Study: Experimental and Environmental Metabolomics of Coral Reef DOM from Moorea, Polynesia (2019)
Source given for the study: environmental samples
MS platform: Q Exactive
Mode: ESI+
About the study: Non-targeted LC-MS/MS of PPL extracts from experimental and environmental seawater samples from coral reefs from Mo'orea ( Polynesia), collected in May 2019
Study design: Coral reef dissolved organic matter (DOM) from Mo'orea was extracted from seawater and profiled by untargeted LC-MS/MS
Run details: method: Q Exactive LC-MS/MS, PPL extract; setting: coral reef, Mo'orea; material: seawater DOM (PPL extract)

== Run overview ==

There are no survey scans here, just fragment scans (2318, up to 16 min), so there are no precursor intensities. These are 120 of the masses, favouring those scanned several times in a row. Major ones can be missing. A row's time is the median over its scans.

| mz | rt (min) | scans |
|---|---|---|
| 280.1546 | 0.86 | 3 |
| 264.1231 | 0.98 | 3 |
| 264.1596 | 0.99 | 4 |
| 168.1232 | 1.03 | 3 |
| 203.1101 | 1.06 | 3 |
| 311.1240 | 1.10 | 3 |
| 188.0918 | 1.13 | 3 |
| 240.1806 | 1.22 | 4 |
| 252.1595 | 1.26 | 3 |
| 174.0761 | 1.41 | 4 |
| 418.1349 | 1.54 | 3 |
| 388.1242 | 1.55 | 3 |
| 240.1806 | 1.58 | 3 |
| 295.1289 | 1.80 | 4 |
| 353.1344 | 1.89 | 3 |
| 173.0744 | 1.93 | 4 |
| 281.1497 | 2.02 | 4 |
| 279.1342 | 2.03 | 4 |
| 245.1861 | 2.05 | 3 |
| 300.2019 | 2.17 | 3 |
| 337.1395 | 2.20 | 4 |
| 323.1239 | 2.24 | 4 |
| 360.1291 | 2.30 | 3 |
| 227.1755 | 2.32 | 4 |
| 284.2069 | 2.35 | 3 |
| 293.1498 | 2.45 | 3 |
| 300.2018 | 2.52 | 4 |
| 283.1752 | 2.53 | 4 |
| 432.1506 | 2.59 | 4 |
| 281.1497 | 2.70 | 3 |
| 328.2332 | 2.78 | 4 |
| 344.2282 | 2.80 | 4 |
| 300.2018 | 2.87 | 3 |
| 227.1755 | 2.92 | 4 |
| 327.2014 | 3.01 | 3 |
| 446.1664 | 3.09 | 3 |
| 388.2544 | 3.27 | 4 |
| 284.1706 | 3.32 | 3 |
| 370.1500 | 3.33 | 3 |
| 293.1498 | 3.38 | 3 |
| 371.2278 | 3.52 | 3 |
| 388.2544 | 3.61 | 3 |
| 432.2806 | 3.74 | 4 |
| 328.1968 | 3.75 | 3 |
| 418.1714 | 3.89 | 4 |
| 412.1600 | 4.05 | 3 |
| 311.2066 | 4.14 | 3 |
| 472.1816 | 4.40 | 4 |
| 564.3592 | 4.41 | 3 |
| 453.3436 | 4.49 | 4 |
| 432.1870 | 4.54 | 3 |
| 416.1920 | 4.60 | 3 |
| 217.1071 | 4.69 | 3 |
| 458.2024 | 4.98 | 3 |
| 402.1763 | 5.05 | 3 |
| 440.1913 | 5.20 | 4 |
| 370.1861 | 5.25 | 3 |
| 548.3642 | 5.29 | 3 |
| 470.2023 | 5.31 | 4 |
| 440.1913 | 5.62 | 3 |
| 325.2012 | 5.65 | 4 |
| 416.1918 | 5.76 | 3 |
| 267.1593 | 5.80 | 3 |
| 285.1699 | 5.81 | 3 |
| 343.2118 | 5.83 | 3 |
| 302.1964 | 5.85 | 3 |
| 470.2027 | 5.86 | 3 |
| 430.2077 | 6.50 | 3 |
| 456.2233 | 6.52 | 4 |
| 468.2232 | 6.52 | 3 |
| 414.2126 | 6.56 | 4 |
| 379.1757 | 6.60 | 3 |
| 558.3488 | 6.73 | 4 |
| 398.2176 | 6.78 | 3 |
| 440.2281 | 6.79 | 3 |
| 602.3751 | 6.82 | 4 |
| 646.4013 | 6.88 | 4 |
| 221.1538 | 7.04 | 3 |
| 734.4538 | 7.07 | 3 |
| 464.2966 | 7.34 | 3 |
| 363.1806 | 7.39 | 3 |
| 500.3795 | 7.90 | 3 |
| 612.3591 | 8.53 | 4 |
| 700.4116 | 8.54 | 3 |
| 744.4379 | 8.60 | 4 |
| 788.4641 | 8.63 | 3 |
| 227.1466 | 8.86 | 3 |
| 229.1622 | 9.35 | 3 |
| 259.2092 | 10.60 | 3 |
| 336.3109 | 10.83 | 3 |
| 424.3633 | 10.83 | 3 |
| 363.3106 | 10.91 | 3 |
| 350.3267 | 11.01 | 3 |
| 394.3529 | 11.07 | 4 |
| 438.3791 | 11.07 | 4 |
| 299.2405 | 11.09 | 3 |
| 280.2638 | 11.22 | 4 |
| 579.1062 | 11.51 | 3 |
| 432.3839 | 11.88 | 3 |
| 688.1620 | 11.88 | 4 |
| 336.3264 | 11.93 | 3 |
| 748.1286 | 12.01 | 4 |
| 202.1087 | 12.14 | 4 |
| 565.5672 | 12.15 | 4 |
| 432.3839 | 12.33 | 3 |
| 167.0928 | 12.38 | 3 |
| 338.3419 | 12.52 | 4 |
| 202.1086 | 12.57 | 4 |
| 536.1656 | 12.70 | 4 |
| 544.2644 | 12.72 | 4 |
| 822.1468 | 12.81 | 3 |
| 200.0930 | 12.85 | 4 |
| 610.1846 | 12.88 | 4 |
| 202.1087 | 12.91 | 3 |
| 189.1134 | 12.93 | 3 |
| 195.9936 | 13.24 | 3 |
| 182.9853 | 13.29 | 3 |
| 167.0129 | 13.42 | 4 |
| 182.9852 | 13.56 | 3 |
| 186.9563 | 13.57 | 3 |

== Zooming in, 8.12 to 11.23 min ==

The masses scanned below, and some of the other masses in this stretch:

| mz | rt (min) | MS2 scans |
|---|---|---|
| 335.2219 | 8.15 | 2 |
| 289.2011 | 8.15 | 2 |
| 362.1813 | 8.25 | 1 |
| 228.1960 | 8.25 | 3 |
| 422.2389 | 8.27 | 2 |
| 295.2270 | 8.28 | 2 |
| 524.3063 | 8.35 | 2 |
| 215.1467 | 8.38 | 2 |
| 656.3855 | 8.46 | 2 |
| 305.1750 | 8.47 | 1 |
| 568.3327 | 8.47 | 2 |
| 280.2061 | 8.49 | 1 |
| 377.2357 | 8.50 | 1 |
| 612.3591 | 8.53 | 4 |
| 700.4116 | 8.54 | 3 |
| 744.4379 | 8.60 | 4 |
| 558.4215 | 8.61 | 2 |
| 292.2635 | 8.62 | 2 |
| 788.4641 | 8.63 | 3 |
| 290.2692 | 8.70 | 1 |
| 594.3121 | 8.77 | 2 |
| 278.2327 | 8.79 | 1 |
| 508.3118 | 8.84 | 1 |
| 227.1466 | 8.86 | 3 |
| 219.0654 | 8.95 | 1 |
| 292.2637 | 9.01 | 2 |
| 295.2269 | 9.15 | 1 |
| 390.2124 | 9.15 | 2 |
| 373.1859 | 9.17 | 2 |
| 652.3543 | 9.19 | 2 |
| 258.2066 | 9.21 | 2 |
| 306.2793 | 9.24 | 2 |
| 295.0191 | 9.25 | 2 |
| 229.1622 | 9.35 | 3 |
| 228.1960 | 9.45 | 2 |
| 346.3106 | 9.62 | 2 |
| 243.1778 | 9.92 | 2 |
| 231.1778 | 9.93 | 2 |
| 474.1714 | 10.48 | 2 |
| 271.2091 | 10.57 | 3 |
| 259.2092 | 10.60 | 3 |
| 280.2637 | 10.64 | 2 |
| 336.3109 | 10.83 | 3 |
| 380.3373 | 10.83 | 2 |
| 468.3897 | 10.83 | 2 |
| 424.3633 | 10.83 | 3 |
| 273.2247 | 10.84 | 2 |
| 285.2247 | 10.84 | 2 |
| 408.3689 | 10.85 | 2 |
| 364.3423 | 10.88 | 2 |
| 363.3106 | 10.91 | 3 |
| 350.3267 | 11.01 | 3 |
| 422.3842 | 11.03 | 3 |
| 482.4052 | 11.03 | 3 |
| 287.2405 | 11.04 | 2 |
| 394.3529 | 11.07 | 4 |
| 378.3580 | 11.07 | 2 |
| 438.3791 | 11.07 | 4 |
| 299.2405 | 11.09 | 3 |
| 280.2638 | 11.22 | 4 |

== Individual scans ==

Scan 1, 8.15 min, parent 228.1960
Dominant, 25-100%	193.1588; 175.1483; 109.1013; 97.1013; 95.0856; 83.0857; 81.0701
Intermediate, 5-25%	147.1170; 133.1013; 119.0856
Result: Composition C13H26NO2+; not identified further. Class: Fatty Acyls.
Peak assignments: m/z 81.0701 C6H9+ | m/z 83.0857 C6H11+ | m/z 95.0856 C7H11+ | m/z 97.1013 C7H13+ | m/z 109.1013 C8H13+ | m/z 119.0856 C9H11+ | m/z 133.1013 C10H13+ | m/z 147.1170 C11H15+ | m/z 175.1483 C13H19+ loss of 2 H2O + NH3 | m/z 193.1588 C13H21O+ loss of H2O + NH3

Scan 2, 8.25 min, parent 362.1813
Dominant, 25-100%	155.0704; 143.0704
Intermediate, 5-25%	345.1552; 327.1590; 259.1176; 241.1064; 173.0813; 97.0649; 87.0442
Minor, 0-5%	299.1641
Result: Tentatively CC1CC(=O)OC(C)CC(=O)OC(C)CC(=O)OC(C)CC(=O)O1 (C16H24O8, [M+NH4]+).
Peak assignments: m/z 87.0442 C4H7O2+ | m/z 97.0649 C6H9O+ | m/z 143.0704 C7H11O3+ | m/z 155.0704 C8H11O3+ | m/z 173.0813 C8H13O4+ | m/z 241.1064 C12H17O5+ | m/z 259.1176 C12H19O6+ | m/z 345.1552 C16H25O8+ loss of NH3
Possible structures for C16H24O8 [M+NH4]+ (probability): CC1CC(=O)OC(C)CC(=O)OC(C)CC(=O)OC(C)CC(=O)O1, p=0.52 | other, p=0.48

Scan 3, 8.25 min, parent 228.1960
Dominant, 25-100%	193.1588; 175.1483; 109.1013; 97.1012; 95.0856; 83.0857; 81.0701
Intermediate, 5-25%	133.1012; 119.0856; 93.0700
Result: Composition C13H26NO2+; not identified further.
Peak assignments: m/z 81.0701 C6H9+ | m/z 83.0857 C6H11+ | m/z 93.0700 C7H9+ | m/z 95.0856 C7H11+ | m/z 97.1012 C7H13+ | m/z 109.1013 C8H13+ | m/z 119.0856 C9H11+ | m/z 133.1012 C10H13+ | m/z 175.1483 C13H19+ loss of 2 H2O + NH3 | m/z 193.1588 C13H21O+ loss of H2O + NH3

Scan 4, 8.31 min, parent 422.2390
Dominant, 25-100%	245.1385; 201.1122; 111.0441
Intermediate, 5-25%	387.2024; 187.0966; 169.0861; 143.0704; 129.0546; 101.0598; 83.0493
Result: Ion C19H36NO9+, likely [M+NH4]+ of C19H32O9; structure open.
Peak assignments: m/z 83.0493 C5H7O+ | m/z 101.0598 C5H9O2+ | m/z 111.0441 C6H7O2+ | m/z 129.0546 C6H9O3+ | m/z 143.0704 C7H11O3+ | m/z 169.0861 C9H13O3+ | m/z 187.0966 C9H15O4+ | m/z 201.1122 C10H17O4+ | m/z 245.1385 C12H21O5+ | m/z 387.2024 C19H31O8+ loss of H2O + NH3

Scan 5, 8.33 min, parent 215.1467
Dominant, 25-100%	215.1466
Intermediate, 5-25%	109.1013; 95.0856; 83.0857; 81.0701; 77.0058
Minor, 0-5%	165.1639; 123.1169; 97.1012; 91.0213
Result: Ion C12H23OS+, likely [M+H]+ of C12H22OS; structure open.
Peak assignments: m/z 77.0058 C2H5OS+ | m/z 81.0701 C6H9+ | m/z 83.0857 C6H11+ | m/z 91.0213 C3H7OS+ | m/z 95.0856 C7H11+ | m/z 97.1012 C7H13+ | m/z 109.1013 C8H13+ | m/z 123.1169 C9H15+ loss of C3H8OS | m/z 165.1639 C12H21+ loss of H2OS | m/z 215.1466 precursor

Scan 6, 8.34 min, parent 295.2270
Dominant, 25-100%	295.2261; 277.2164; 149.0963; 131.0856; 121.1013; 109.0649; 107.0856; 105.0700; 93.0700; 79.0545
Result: Composition C18H31O3+; not identified further.
Peak assignments: m/z 79.0545 C6H7+ | m/z 93.0700 C7H9+ | m/z 105.0700 C8H9+ | m/z 107.0856 C8H11+ | m/z 109.0649 C7H9O+ | m/z 121.1013 C9H13+ | m/z 131.0856 C10H11+ | m/z 149.0963 C10H13O+ | m/z 277.2164 C18H29O2+ loss of H2O | m/z 295.2261 precursor

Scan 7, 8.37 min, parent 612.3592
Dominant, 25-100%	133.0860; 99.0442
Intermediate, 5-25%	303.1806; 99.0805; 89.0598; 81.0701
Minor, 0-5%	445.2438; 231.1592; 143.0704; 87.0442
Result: Ion C28H54NO13+, likely [M+NH4]+ of C28H50O13; structure open.
Peak assignments: m/z 81.0701 C6H9+ | m/z 87.0442 C4H7O2+ | m/z 89.0598 C4H9O2+ | m/z 99.0442 C5H7O2+ | m/z 99.0805 C6H11O+ | m/z 133.0860 C6H13O3+ | m/z 303.1806 C15H27O6+

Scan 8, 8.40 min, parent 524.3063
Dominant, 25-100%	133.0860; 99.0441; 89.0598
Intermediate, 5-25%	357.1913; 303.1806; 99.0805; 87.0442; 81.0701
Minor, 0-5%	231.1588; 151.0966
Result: Ion C24H46NO11+, likely [M+NH4]+ of C24H42O11; structure open. Class: Organooxygen compounds.
Peak assignments: m/z 81.0701 C6H9+ | m/z 87.0442 C4H7O2+ | m/z 89.0598 C4H9O2+ | m/z 99.0441 C5H7O2+ | m/z 99.0805 C6H11O+ | m/z 133.0860 C6H13O3+ | m/z 303.1806 C15H27O6+

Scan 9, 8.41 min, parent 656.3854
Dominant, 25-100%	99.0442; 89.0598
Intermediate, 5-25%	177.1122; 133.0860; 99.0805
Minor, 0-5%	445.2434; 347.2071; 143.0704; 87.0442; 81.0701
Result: Ion C30H58NO14+, likely [M+NH4]+ of C30H54O14; structure open.
Peak assignments: m/z 81.0701 C6H9+ | m/z 87.0442 C4H7O2+ | m/z 89.0598 C4H9O2+ | m/z 99.0442 C5H7O2+ | m/z 99.0805 C6H11O+ | m/z 133.0860 C6H13O3+ | m/z 177.1122 C8H17O4+ | m/z 347.2071 C17H31O7+

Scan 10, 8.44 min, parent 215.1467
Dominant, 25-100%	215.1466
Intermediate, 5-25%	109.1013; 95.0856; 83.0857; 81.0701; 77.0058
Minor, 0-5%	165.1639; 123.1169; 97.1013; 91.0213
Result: Ion C12H23OS+, likely [M+H]+ of C12H22OS; structure open.
Peak assignments: m/z 77.0058 C2H5OS+ | m/z 81.0701 C6H9+ | m/z 83.0857 C6H11+ | m/z 91.0213 C3H7OS+ | m/z 95.0856 C7H11+ | m/z 97.1013 C7H13+ | m/z 109.1013 C8H13+ | m/z 123.1169 C9H15+ loss of C3H8OS | m/z 165.1639 C12H21+ loss of H2OS | m/z 215.1466 precursor

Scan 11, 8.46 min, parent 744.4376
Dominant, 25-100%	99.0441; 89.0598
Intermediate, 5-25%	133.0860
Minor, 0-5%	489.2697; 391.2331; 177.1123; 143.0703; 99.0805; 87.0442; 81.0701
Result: Ion C34H66NO16+, likely [M+NH4]+ of C34H62O16; structure open.
Peak assignments: m/z 87.0442 C4H7O2+ | m/z 89.0598 C4H9O2+ | m/z 99.0441 C5H7O2+ | m/z 99.0805 C6H11O+ | m/z 133.0860 C6H13O3+ | m/z 143.0703 C7H11O3+

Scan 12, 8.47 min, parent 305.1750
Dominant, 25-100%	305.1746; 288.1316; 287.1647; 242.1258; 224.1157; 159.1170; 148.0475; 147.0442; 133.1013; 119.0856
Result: Composition C18H25O4+; not identified further.
Peak assignments: m/z 119.0856 C9H11+ | m/z 133.1013 C10H13+ | m/z 147.0442 C9H7O2+ | m/z 159.1170 C12H15+ | m/z 287.1647 C18H23O3+ loss of H2O | m/z 305.1746 precursor

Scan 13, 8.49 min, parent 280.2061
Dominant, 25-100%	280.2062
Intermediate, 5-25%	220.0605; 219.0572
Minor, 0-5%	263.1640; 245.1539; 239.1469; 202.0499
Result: Best ion formula, uncertain: C20H26N+. This scan alone may not settle the call.

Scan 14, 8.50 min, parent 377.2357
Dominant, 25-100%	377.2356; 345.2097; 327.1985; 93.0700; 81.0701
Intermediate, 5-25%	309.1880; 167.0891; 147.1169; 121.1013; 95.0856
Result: Best ion formula, uncertain: C19H37O5S+. This spectrum alone may not be enough to confirm it.
Peak assignments: m/z 81.0701 C6H9+ | m/z 93.0700 C7H9+ | m/z 95.0856 C7H11+ | m/z 121.1013 C9H13+ | m/z 147.1169 C11H15+ | m/z 167.0891 C10H15S+ | m/z 309.1880 C18H29O2S+ | m/z 327.1985 C18H31O3S+ | m/z 345.2097 C18H33O4S+ loss of CH4O | m/z 377.2356 precursor

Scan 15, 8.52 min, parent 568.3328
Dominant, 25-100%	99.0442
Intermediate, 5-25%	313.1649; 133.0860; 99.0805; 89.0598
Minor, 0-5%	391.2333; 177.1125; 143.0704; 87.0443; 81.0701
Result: Ion C26H50NO12+, likely [M+NH4]+ of C26H46O12; structure open.
Peak assignments: m/z 81.0701 C6H9+ | m/z 89.0598 C4H9O2+ | m/z 99.0442 C5H7O2+ | m/z 99.0805 C6H11O+ | m/z 133.0860 C6H13O3+

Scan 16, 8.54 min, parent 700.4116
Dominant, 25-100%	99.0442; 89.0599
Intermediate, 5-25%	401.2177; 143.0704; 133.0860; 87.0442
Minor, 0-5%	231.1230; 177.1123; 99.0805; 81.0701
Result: Ion C32H62NO15+, likely [M+NH4]+ of C32H58O15; structure open.
Peak assignments: m/z 81.0701 C6H9+ | m/z 87.0442 C4H7O2+ | m/z 89.0599 C4H9O2+ | m/z 99.0442 C5H7O2+ | m/z 99.0805 C6H11O+ | m/z 133.0860 C6H13O3+ | m/z 143.0704 C7H11O3+ | m/z 177.1123 C8H17O4+

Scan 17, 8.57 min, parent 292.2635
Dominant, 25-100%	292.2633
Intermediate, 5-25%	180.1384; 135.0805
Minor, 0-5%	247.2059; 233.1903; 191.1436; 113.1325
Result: Ion C19H34NO+, likely [M+H]+ of C19H33NO; structure open. Class: Benzene and substituted derivatives.
Peak assignments: m/z 113.1325 C8H17+ | m/z 135.0805 C9H11O+ | m/z 180.1384 C11H18NO+ | m/z 191.1436 C13H19O+ | m/z 233.1903 C16H25O+ loss of C3H9N | m/z 247.2059 C17H27O+ loss of C2H7N | m/z 292.2633 precursor

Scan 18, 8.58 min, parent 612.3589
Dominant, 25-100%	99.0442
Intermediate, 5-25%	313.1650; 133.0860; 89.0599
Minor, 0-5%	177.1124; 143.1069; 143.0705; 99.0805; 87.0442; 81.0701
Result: Ion C28H54NO13+, likely [M+NH4]+ of C28H50O13; structure open. Class: Carboxylic acids and derivatives.
Peak assignments: m/z 81.0701 C6H9+ | m/z 89.0599 C4H9O2+ | m/z 99.0442 C5H7O2+ | m/z 99.0805 C6H11O+ | m/z 133.0860 C6H13O3+ | m/z 313.1650 C16H25O6+

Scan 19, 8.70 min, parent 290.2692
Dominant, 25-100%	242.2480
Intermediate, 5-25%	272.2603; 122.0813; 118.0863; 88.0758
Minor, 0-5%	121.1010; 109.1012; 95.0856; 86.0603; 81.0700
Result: Composition C16H36NO3+; not identified further.
Peak assignments: m/z 88.0758 C4H10NO+ | m/z 118.0863 C5H12NO2+ | m/z 122.0813 C4H12NO3+ | m/z 242.2480 C15H32NO+ loss of CH4O2

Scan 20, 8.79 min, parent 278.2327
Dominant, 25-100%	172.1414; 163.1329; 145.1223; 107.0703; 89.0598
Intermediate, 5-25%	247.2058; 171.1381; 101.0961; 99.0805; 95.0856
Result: Ion C14H32NO4+, likely [M+NH4]+ of C14H28O4; structure open.
Peak assignments: m/z 95.0856 C7H11+ | m/z 99.0805 C6H11O+ | m/z 101.0961 C6H13O+ | m/z 107.0703 C4H11O3+ | m/z 145.1223 C8H17O2+ | m/z 163.1329 C8H19O3+

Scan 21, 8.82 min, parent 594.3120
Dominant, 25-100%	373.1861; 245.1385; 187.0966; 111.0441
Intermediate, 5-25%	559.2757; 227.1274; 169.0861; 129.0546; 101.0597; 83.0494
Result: Ion C27H48NO13+, likely [M+NH4]+ of C27H44O13; structure open.
Peak assignments: m/z 83.0494 C5H7O+ | m/z 101.0597 C5H9O2+ | m/z 111.0441 C6H7O2+ | m/z 129.0546 C6H9O3+ | m/z 169.0861 C9H13O3+ | m/z 187.0966 C9H15O4+ | m/z 227.1274 C12H19O4+ | m/z 245.1385 C12H21O5+ | m/z 373.1861 C18H29O8+ | m/z 559.2757 C27H43O12+ loss of H2O + NH3

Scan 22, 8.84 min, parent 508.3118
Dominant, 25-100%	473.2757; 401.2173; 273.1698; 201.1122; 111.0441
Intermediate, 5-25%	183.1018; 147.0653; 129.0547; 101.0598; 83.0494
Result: Ion C24H46NO10+, likely [M+NH4]+ of C24H42O10; structure open.
Peak assignments: m/z 83.0494 C5H7O+ | m/z 101.0598 C5H9O2+ | m/z 111.0441 C6H7O2+ | m/z 129.0547 C6H9O3+ | m/z 147.0653 C6H11O4+ | m/z 183.1018 C10H15O3+ | m/z 201.1122 C10H17O4+ | m/z 273.1698 C14H25O5+ | m/z 473.2757 C24H41O9+ loss of H2O + NH3
Possible structures for C24H42O10 [M+NH4]+ (probability): O=C(CCCCC(=O)OCCCCOC(=O)CCCCC(=O)OCCCCO)OCCCCO, p=0.40 | other, p=0.60

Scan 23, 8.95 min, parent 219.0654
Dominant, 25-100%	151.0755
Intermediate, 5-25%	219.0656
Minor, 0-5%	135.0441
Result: Best ion formula, uncertain: C12H11O4+.

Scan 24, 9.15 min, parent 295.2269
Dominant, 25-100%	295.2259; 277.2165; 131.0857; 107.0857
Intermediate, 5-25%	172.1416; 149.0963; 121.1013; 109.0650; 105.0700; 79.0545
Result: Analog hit: FA 18:4;O | [M+H]+ | delta +2.0157 | +H2. Formula C18H30O3, [M+H]+. Treat the relationship as a lead only.
Peak assignments: m/z 79.0545 C6H7+ | m/z 105.0700 C8H9+ | m/z 107.0857 C8H11+ | m/z 109.0650 C7H9O+ | m/z 121.1013 C9H13+ | m/z 131.0857 C10H11+ | m/z 149.0963 C10H13O+ | m/z 277.2165 C18H29O2+ loss of H2O | m/z 295.2259 precursor

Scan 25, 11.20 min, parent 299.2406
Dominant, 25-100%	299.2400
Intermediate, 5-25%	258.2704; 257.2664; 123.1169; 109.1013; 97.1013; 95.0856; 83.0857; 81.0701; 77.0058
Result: Ion C18H35OS+, likely [M+H]+ of C18H34OS; structure open. This scan alone may not settle the call.
Peak assignments: m/z 77.0058 C2H5OS+ | m/z 81.0701 C6H9+ | m/z 83.0857 C6H11+ | m/z 95.0856 C7H11+ | m/z 97.1013 C7H13+ | m/z 109.1013 C8H13+ | m/z 123.1169 C9H15+ | m/z 299.2400 precursor

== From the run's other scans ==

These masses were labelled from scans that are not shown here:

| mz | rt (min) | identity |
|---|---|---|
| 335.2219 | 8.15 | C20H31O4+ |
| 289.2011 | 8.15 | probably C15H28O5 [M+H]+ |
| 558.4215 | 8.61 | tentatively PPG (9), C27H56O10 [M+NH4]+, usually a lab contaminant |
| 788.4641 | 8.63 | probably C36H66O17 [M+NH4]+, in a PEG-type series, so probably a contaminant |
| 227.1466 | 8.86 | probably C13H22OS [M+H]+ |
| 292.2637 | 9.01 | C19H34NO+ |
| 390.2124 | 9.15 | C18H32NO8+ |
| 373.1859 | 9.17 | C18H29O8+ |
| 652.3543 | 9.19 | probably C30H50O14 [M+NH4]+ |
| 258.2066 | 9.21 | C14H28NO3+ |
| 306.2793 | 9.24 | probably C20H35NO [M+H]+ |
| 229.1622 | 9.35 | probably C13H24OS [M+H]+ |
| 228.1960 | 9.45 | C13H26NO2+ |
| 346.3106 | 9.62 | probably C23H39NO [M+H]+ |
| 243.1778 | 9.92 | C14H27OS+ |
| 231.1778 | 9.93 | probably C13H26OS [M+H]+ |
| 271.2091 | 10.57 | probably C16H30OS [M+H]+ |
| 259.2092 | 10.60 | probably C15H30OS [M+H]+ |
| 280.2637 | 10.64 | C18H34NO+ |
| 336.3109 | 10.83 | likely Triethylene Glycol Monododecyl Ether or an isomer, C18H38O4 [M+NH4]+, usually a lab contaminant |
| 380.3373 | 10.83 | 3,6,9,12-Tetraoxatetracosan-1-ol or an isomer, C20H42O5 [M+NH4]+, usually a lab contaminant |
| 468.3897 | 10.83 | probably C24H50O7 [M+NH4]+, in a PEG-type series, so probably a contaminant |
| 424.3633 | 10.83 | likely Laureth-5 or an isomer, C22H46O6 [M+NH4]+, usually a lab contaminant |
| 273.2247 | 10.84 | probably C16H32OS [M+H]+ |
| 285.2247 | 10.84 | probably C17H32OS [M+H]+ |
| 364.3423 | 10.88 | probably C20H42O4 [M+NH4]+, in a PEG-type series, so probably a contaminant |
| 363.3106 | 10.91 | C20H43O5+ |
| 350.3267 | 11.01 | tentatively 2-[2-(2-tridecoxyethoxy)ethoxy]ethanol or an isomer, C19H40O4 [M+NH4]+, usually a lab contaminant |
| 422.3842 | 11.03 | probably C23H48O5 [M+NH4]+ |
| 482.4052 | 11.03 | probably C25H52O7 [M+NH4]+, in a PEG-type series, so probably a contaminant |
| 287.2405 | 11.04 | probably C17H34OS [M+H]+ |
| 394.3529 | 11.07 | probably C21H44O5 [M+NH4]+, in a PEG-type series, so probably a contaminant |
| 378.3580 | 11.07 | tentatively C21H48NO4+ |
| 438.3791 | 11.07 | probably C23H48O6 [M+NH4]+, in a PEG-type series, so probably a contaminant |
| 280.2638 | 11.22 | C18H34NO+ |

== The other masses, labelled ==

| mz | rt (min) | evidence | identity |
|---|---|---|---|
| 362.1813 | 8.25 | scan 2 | tentatively CC1CC(=O)OC(C)CC(=O)OC(C)CC(=O)OC(C)CC(=O)O1, C16H24O8 [M+NH4]+ |
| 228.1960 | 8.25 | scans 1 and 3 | C13H26NO2+ |
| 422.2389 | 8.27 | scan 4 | probably C19H32O9 [M+NH4]+ |
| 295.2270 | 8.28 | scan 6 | C18H31O3+ |
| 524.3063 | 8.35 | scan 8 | probably C24H42O11 [M+NH4]+, in a PEG-type series, so probably a contaminant |
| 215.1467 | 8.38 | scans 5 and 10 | probably C12H22OS [M+H]+ |
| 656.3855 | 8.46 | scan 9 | probably C30H54O14 [M+NH4]+, in a PEG-type series, so probably a contaminant |
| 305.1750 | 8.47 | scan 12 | C18H25O4+ |
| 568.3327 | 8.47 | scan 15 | probably C26H46O12 [M+NH4]+, in a PEG-type series, so probably a contaminant |
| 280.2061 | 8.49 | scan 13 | tentatively C20H26N+ |
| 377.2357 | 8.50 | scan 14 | tentatively C19H37O5S+ |
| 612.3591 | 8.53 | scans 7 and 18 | probably C28H50O13 [M+NH4]+, in a PEG-type series, so probably a contaminant |
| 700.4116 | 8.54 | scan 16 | probably C32H58O15 [M+NH4]+, in a PEG-type series, so probably a contaminant |
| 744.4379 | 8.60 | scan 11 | probably C34H62O16 [M+NH4]+, in a PEG-type series, so probably a contaminant |
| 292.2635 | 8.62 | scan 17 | probably C19H33NO [M+H]+ |
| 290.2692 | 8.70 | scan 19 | C16H36NO3+ |
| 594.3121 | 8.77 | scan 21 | probably C27H44O13 [M+NH4]+ |
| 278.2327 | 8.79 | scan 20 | probably C14H28O4 [M+NH4]+ |
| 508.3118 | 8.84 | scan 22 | probably C24H42O10 [M+NH4]+ |
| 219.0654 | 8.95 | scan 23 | tentatively C12H11O4+ |
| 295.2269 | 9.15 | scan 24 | probably C18H30O3 [M+H]+ |
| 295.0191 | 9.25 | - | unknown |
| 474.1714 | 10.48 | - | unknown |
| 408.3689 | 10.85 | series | likely an ethoxylated polymer, in a series 44.026 Da apart in neutral mass |
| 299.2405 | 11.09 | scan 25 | probably C18H34OS [M+H]+ |